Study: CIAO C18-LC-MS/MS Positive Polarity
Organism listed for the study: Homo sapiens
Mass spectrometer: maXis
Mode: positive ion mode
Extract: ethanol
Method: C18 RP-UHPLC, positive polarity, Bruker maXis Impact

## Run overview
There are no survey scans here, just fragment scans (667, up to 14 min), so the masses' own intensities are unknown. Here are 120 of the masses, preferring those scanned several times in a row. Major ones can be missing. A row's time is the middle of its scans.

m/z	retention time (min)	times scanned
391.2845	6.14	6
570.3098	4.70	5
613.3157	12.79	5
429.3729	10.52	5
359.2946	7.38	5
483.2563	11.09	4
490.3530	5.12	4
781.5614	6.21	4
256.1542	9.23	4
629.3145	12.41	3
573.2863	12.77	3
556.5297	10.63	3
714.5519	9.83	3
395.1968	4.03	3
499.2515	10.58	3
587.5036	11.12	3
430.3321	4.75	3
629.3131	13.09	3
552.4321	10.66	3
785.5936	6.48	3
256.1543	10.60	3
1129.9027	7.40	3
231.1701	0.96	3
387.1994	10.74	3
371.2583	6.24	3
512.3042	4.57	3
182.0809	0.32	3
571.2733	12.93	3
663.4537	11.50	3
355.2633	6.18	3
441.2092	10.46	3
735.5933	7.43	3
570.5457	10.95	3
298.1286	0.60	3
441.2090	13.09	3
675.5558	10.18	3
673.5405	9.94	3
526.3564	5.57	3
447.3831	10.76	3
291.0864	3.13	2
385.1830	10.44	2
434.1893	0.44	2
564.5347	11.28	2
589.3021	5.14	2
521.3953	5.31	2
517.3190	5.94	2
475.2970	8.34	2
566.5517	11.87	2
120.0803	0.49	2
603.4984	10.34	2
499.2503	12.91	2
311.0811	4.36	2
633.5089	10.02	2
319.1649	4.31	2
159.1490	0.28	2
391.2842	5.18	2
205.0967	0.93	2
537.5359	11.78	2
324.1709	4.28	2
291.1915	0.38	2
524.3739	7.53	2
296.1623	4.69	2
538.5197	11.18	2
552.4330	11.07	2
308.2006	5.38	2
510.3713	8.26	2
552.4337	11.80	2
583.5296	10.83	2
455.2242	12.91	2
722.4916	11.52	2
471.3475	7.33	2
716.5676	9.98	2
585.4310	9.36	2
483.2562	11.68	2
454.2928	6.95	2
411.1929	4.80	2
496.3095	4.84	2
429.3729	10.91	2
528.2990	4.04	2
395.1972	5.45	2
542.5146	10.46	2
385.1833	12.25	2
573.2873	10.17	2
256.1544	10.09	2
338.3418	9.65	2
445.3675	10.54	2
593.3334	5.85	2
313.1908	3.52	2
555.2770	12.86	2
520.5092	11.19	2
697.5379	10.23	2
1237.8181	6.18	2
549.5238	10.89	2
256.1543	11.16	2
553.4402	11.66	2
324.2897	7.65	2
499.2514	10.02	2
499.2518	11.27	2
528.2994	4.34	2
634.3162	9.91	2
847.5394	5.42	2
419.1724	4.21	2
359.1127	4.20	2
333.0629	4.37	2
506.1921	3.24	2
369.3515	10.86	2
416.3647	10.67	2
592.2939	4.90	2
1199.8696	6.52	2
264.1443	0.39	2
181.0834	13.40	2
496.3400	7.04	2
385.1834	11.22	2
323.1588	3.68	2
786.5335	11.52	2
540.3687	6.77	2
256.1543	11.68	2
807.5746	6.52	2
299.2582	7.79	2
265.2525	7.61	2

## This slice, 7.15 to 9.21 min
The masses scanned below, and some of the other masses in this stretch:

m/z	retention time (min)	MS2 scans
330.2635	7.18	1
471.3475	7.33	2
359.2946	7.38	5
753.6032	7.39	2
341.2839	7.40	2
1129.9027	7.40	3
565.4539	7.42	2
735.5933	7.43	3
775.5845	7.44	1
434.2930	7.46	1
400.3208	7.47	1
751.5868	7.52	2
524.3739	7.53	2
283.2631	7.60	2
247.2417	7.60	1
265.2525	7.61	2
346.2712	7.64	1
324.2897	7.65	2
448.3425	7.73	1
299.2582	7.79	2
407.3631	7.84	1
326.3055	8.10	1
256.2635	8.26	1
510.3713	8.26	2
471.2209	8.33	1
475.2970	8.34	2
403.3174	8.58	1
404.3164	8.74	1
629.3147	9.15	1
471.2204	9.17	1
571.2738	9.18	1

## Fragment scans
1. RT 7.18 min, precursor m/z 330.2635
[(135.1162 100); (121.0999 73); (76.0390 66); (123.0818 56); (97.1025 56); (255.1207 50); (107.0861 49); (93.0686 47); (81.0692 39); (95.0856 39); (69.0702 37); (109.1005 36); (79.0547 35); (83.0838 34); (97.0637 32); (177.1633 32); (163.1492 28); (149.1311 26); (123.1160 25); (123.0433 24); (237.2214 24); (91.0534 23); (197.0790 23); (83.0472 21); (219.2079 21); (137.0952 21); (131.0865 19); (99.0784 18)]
Fragments with one fitting formula: 123.1160 C9H15+, 109.1005 C8H13+, 95.0856 C7H11+, 91.0534 C7H7+, 81.0692 C6H9+, 76.0390 C2H6NO2+, 69.0702 C5H9+. Commonly read as 91.0534 (benzyl or tropylium), though other structures fit. No formula scored well. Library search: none.

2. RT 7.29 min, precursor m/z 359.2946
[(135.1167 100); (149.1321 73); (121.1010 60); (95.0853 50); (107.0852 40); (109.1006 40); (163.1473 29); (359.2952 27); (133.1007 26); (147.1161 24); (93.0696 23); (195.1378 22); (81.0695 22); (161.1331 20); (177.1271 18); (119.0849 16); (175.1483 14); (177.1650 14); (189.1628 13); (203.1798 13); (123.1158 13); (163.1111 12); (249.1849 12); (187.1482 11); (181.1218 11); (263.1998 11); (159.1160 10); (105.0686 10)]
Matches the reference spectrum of Lithocholic acid. Formula C24H40O3, ion [M+H-H2O]+, structure CC(CCC(=O)O)C1CCC2C3CCC4CC(O)CCC4(C)C3CCC12C.
Assigned peaks:
  359.2952 precursor
  263.1998 C17H27O2+
  249.1849 C16H25O2+
  203.1798 C15H23+
  195.1378 C12H19O2+
  189.1628 C14H21+
  187.1482 C14H19+
  181.1218 C11H17O2+
  177.1271 C12H17O+
  175.1483 C13H19+
  163.1473 C12H19+
  163.1111 C11H15O+
  159.1160 C12H15+
  149.1321 C11H17+
  147.1161 C11H15+
  135.1167 C10H15+
  133.1007 C10H13+
  123.1158 C9H15+
  119.0849 C9H11+
  109.1006 C8H13+
  107.0852 C8H11+
  105.0686 C8H9+
  95.0853 C7H11+
  93.0696 C7H9+
  81.0695 C6H9+

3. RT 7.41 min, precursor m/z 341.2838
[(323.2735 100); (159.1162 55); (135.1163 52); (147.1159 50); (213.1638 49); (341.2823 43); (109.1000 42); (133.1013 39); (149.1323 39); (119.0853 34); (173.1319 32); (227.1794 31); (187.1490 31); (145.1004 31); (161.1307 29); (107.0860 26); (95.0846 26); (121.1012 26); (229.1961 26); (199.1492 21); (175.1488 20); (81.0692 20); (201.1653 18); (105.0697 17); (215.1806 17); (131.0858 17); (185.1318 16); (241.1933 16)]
Comes out with scan 2, and together they fit one molecule, C24H40O3, as [M+H-H2O]+ there and [M+H-2H2O]+ here. The ion is then C24H37O+.
Possible structures (probability):
  CC(CCC=O)C1CCC2C3C(O)CC4CCCCC4(C)C3CC(O)C12C as [M+H-2H2O]+, p=6%
  CC(CCC=O)C1CCC2C3CCC4CC(=O)CCC4(C)C3CCC12C as [M+H-H2O]+, p=5%
  Lithocholic acid, CC(CCC(=O)O)C1CCC2C3CCC4CC(O)CCC4(C)C3CCC12C as [M+H-2H2O]+, p=4%
  CC(CCC=O)C1CCC2C3CC(O)C4CC(O)CCC4(C)C3CCC12C as [M+H-2H2O]+, p=3%
  not listed, p=82%
Assigned peaks:
  341.2823 precursor
  323.2735 C24H35+
  227.1794 C17H23+
  213.1638 C16H21+
  185.1318 C14H17+
  173.1319 C13H17+
  159.1162 C12H15+
  149.1323 C11H17+
  147.1159 C11H15+
  145.1004 C11H13+
  135.1163 C10H15+
  133.1013 C10H13+
  131.0858 C10H11+
  119.0853 C9H11+
  109.1000 C8H13+
  107.0860 C8H11+
  105.0697 C8H9+
  95.0846 C7H11+
  81.0692 C6H9+

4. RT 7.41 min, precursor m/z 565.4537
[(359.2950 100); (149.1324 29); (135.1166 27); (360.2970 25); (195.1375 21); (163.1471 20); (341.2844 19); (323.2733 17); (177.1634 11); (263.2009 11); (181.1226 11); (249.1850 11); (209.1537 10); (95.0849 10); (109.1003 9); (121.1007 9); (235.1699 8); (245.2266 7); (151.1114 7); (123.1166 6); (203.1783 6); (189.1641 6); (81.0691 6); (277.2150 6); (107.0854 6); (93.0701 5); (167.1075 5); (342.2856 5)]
Fragments with one fitting formula: 163.1471 C12H19+, 151.1114 C10H15O+, 149.1324 C11H17+, 135.1166 C10H15+, 123.1166 C9H15+, 109.1003 C8H13+, 107.0854 C8H11+, 95.0849 C7H11+, 93.0701 C7H9+, 81.0691 C6H9+. No formula scored well. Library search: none.

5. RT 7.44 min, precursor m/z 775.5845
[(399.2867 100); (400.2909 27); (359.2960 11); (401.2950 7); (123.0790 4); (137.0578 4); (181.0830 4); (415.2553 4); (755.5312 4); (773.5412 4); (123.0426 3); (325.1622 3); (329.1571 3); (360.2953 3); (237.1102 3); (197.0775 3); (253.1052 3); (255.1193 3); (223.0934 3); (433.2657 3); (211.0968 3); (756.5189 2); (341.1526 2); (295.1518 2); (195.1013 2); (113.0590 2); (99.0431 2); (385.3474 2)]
Comes out with scan 2, and together they fit one molecule, C24H40O3, as [M+H-H2O]+ there and [2M+Na]+ here. That would make the ion C48H80NaO6+.

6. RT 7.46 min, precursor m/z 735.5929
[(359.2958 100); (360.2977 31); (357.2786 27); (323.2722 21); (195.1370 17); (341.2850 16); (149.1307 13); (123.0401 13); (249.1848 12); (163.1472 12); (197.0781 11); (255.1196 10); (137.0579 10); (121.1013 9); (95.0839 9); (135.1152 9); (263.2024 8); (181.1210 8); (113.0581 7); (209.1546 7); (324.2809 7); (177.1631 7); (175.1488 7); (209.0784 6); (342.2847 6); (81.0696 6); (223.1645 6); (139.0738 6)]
Best ion formula, uncertain: C48H79O5+. A better scan would help confirm this.

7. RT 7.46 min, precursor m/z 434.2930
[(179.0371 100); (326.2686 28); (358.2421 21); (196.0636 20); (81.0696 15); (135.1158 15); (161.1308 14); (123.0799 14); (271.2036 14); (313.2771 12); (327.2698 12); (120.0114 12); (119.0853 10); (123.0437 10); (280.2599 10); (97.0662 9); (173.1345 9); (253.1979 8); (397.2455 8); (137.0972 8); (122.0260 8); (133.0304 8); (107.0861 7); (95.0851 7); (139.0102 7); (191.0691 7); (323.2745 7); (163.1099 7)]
Best ion formula, uncertain: C22H44NO5S+. (p = 0.79).
Possible structures for C22H43NO5S [M+H]+ (probability):
  CCCCCCCCCCCCCCCC(=O)NC(CSCC(O)CO)C(=O)O, p=39%
  CCCCCCCCCCCCCCCC(=O)NC(CSC(C)C(O)O)C(=O)O, p=12%
  not listed, p=49%
Assigned peaks:
  326.2686 C19H36NO3+
  253.1979 C16H29S+
  196.0636 C6H14NO4S+
  191.0691 C11H11O3+
  179.0371 C6H11O4S+
  173.1345 C10H21S+
  135.1158 C10H15+
  122.0260 C3H8NO2S+
  120.0114 C3H6NO2S+
  119.0853 C9H11+
  107.0861 C8H11+
  95.0851 C7H11+
  81.0696 C6H9+

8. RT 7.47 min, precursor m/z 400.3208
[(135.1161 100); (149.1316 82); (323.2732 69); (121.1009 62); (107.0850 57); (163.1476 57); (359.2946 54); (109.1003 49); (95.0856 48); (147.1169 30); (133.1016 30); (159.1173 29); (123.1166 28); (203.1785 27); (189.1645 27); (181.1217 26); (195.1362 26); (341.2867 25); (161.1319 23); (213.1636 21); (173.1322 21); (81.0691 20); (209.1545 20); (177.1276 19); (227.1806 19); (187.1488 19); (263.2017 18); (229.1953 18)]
Ion formula C26H42NO2+; adduct and structure open. (p = 0.94). Likely class: Steroids and steroid derivatives. A better scan would help confirm this.
Assigned peaks:
  359.2946 C24H39O2+
  323.2732 C24H35+
  229.1953 C17H25+
  213.1636 C16H21+
  203.1785 C15H23+
  181.1217 C11H17O2+
  177.1276 C12H17O+
  173.1322 C13H17+
  163.1476 C12H19+
  161.1319 C12H17+
  159.1173 C12H15+
  149.1316 C11H17+
  147.1169 C11H15+
  135.1161 C10H15+
  133.1016 C10H13+
  123.1166 C9H15+
  109.1003 C8H13+
  107.0850 C8H11+
  95.0856 C7H11+
  81.0691 C6H9+

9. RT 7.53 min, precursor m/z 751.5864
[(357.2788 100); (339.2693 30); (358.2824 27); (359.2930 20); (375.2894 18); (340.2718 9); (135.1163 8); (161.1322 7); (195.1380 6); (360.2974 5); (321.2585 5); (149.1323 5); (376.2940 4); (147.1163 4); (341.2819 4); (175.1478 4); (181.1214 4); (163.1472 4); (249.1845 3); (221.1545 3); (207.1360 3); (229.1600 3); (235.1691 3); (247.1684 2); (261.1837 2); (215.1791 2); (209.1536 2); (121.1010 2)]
Likely formula C48H78O6 ([M+H]+, ion C48H79O6+). (p = 0.82). Likely class: Steroids and steroid derivatives.
Possible structures for C48H78O6 [M+H]+ (probability):
  CC(CCC(=O)O)C1CCC2C3CCC4CC(OC(=O)CCC(C)C5CCC6C7CC(O)C8CC(O)CCC8(C)C7CCC56C)CCC4(C)C3CCC12C, p=12%
  CC(CCC(=O)OC1CCC2(C)C(CCC3C2CC(O)C2(C)C(C(C)CCC(=O)O)CCC32)C1)C1CCC2C3CCC4CC(O)CCC4(C)C3CCC12C, p=9%
  CC(CCC(=O)O)C1CCC2C3CCC4CC(OC(=O)CCC(C)C5CCC6C7CCC8CC(O)CCC8(C)C7CC(O)C56C)CCC4(C)C3CCC12C, p=8%
  CC(CCC(=O)OC1CCC2(C)C(C1)CC(O)C1C2CCC2(C)C(C(C)CCC(=O)O)CCC12)C1CCC2C3CCC4CC(O)CCC4(C)C3CCC12C (in silico), p=6%
  CC(CCC(=O)O)C1CCC2C3CCC4CC(OC(=O)CCC(C)C5CCC6C7C(O)CC8CC(O)CCC8(C)C7CCC56C)CCC4(C)C3CCC12C, p=5%
  not listed, p=60%
Assigned peaks:
  375.2894 C24H39O3+
  359.2930 C24H39O2+
  357.2788 C24H37O2+
  341.2819 C24H37O+
  195.1380 C12H19O2+
  161.1322 C12H17+
  149.1323 C11H17+
  147.1163 C11H15+
  135.1163 C10H15+

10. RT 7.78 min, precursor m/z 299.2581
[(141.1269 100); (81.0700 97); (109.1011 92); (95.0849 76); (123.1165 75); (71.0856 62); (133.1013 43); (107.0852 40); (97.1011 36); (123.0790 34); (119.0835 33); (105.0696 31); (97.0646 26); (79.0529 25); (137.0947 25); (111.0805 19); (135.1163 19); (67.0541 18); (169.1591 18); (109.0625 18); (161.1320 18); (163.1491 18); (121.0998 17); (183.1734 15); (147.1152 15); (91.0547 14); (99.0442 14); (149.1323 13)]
Tentatively 10-Oxooctadecanoic acid, CCCCCCCCC(=O)CCCCCCCCC(=O)O (C18H34O3, [M+H]+). (p = 0.64).
Possible structures for C18H34O3 [M+H]+ (probability):
  10-Oxooctadecanoic acid, CCCCCCCCC(=O)CCCCCCCCC(=O)O, p=64%
  not listed, p=36%
Assigned peaks:
  183.1734 C12H23O+
  169.1591 C11H21O+
  161.1320 C12H17+
  149.1323 C11H17+
  141.1269 C9H17O+
  135.1163 C10H15+
  133.1013 C10H13+
  123.1165 C9H15+
  111.0805 C7H11O+
  109.1011 C8H13+
  107.0852 C8H11+
  105.0696 C8H9+
  99.0442 C5H7O2+
  97.1011 C7H13+
  97.0646 C6H9O+
  95.0849 C7H11+
  91.0547 C7H7+
  81.0700 C6H9+
  71.0856 C5H11+
  67.0541 C5H7+

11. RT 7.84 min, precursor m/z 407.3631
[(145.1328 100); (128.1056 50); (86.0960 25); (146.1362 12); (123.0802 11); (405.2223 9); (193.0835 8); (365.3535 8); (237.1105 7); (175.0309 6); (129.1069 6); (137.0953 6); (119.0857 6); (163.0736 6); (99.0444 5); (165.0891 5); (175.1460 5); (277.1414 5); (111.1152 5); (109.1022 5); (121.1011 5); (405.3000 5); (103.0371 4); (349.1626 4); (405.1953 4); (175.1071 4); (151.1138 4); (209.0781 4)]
Likely formula C25H46N2O2 ([M+H]+, ion C25H47N2O2+). (p = 0.80).
Assigned peaks:
  145.1328 C7H17N2O+
  137.0953 C9H13O+
  119.0857 C9H11+
  99.0444 C5H7O2+
  86.0960 C5H12N+

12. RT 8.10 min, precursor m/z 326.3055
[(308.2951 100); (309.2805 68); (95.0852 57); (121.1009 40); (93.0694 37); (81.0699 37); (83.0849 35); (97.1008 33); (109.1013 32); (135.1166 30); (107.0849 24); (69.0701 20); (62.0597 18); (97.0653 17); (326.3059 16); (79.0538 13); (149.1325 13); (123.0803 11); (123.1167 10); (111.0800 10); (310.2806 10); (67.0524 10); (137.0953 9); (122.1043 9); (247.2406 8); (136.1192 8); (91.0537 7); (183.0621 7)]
A weak lead: NAE 18:1, C20H39NO2, [M+H]+. (p = 0.51).
Assigned peaks:
  326.3059 precursor
  308.2951 C20H38NO+
  247.2406 C18H31+
  149.1325 C11H17+
  137.0953 C9H13O+
  135.1166 C10H15+
  123.1167 C9H15+
  111.0800 C7H11O+
  109.1013 C8H13+
  107.0849 C8H11+
  97.1008 C7H13+
  97.0653 C6H9O+
  95.0852 C7H11+
  93.0694 C7H9+
  91.0537 C7H7+
  83.0849 C6H11+
  81.0699 C6H9+
  79.0538 C6H7+
  69.0701 C5H9+
  62.0597 C2H8NO+

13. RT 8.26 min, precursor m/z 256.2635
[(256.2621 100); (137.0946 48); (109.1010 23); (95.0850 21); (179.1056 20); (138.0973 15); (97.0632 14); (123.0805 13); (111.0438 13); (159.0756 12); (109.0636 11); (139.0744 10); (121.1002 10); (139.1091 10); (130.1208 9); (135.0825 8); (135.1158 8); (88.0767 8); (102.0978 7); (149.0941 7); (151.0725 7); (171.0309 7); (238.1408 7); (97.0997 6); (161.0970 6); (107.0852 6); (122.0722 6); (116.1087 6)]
Best ion formula, uncertain: C16H34NO+. Possibly formed in the source.

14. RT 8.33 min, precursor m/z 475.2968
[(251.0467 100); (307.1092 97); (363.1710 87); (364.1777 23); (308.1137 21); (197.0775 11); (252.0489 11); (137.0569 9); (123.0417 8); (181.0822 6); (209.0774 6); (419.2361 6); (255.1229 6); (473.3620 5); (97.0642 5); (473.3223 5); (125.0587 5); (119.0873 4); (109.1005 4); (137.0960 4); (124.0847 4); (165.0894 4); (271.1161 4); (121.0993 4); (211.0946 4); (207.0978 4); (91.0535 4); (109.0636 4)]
Likely formula C28H43O4P ([M+H]+, ion C28H44O4P+). (p = 0.88).
Possible structures for C28H43O4P [M+H]+ (probability):
  bis(2,4-ditert-butylphenyl) hydrogen phosphate, CC(C)(C)c1ccc(OP(=O)(O)Oc2ccc(C(C)(C)C)cc2C(C)(C)C)c(C(C)(C)C)c1, p=44%
  bis(2,6-ditert-butylphenyl) hydrogen phosphate, CC(C)(C)c1cccc(C(C)(C)C)c1OP(=O)(O)Oc1c(C(C)(C)C)cccc1C(C)(C)C, p=7%
  bis(4-tert-butylphenyl) 2-ethylhexyl phosphate, CCCCC(CC)COP(=O)(Oc1ccc(C(C)(C)C)cc1)Oc1ccc(C(C)(C)C)cc1, p=4%
  CC(C)(C)CC(C)(C)c1ccc(OP(=O)(O)Oc2ccc(C(C)(C)CC(C)(C)C)cc2)cc1, p=3%
  not listed, p=42%
Assigned peaks:
  364.1777 C20H29O4P+•
  363.1710 C20H28O4P+
  307.1092 C16H20O4P+
  251.0467 C12H12O4P+
  137.0960 C9H13O+
  109.1005 C8H13+
  97.0642 C6H9O+

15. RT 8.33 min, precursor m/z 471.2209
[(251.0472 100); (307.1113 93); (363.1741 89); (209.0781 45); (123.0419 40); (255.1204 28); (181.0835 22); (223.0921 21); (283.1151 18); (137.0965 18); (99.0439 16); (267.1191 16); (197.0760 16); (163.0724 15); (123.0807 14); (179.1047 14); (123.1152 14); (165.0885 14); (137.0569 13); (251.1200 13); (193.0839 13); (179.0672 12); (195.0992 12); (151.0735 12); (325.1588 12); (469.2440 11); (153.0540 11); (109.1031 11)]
Fragments with one fitting formula: 153.0540 C8H9O3+, 99.0439 C5H7O2+. No formula scored well. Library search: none.

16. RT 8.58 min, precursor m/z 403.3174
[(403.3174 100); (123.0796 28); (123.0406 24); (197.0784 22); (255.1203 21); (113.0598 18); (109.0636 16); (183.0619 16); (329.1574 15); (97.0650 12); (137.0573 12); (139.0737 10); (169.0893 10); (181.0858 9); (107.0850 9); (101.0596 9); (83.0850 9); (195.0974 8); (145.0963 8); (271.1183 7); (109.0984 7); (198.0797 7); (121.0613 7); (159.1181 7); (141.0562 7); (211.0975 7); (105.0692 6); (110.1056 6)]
Fragments with one fitting formula: 145.0963 C6H13N2O2+, 113.0598 C6H9O2+, 107.0850 C8H11+, 105.0692 C8H9+, 101.0596 C5H9O2+, 97.0650 C6H9O+, 83.0850 C6H11+. No formula scored well. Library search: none.

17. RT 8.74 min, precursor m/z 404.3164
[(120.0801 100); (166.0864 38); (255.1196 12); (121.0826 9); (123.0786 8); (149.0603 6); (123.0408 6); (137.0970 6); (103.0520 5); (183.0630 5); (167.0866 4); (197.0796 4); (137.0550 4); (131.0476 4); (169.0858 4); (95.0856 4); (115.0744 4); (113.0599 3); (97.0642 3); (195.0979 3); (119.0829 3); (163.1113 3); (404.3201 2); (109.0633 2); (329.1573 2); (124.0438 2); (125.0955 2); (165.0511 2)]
Tentative formulas, best first: C25H42NO3+ 0.77. If right, neutral C25H41NO3, [M+H]+. Assuming C25H42NO3+: assigned product ions: 166.0864 C9H12NO2+, 149.0603 C9H9O2+, 120.0801 C8H10N+. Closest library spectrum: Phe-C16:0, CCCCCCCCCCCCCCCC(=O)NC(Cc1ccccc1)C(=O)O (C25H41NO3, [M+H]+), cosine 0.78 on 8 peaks; too weak to name it.

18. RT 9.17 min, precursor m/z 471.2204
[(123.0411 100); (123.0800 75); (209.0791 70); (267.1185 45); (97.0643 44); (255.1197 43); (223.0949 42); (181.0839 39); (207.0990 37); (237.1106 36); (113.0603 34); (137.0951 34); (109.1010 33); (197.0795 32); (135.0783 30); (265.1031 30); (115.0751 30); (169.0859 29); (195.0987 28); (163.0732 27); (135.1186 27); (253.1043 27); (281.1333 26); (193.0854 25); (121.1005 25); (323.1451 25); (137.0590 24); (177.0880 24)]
Fragments with one fitting formula: 169.0859 C9H13O3+, 115.0751 C6H11O2+, 109.1010 C8H13+, 97.0643 C6H9O+. No formula scored well. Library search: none.

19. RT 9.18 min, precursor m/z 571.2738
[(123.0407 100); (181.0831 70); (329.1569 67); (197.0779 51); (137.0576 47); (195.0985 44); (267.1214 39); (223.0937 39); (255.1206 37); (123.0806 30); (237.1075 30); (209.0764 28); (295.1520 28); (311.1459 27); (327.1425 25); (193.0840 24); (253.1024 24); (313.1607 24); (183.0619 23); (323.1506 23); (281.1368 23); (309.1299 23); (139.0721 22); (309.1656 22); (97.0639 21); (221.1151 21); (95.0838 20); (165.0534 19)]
No formula scored well. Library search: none.

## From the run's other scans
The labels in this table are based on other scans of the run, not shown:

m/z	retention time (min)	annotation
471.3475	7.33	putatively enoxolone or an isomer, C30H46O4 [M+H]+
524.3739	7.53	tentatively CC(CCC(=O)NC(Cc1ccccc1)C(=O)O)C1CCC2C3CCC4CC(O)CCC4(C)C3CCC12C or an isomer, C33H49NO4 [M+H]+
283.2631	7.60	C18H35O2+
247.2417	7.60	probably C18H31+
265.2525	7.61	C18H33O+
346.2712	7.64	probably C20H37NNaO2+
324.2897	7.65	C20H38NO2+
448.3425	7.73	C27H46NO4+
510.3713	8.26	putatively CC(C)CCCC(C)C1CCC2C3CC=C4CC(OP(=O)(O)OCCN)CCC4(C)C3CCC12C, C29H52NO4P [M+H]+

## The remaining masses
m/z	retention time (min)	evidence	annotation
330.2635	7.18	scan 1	unlabelled
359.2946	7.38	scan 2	putatively Lithocholic acid, C24H40O3 [M+H-H2O]+
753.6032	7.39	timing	probably [2M+H]+ of the molecule that gives 359.2946 (putatively Lithocholic acid)
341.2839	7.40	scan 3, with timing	probably [M+H-2H2O]+ of the molecule that gives 359.2946 (putatively Lithocholic acid)
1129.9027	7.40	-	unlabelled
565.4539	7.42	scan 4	unlabelled
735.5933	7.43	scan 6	tentatively C48H79O5+
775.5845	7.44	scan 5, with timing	probably [2M+Na]+ of the molecule that gives 359.2946 (putatively Lithocholic acid)
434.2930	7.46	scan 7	tentatively C22H44NO5S+
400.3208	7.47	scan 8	probably C26H42NO2+
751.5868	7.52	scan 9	probably C48H78O6 [M+H]+
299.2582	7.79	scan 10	tentatively 10-Oxooctadecanoic acid, C18H34O3 [M+H]+
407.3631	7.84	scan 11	probably C25H46N2O2 [M+H]+
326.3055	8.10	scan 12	tentatively NAE 18:1, C20H39NO2 [M+H]+
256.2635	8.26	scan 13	tentatively C16H34NO+
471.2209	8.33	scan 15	unlabelled
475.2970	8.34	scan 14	probably C28H43O4P [M+H]+
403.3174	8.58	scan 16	unlabelled
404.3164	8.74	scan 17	unlabelled
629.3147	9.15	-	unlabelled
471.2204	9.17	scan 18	unlabelled
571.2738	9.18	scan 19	unlabelled

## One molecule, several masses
- At 7.38 min, 4 masses probably come from one molecule, putatively Lithocholic acid (C24H40O3): 359.2946 [M+H-H2O]+, 341.2839 [M+H-2H2O]+, 753.6032 [2M+H]+ and 775.5845 [2M+Na]+.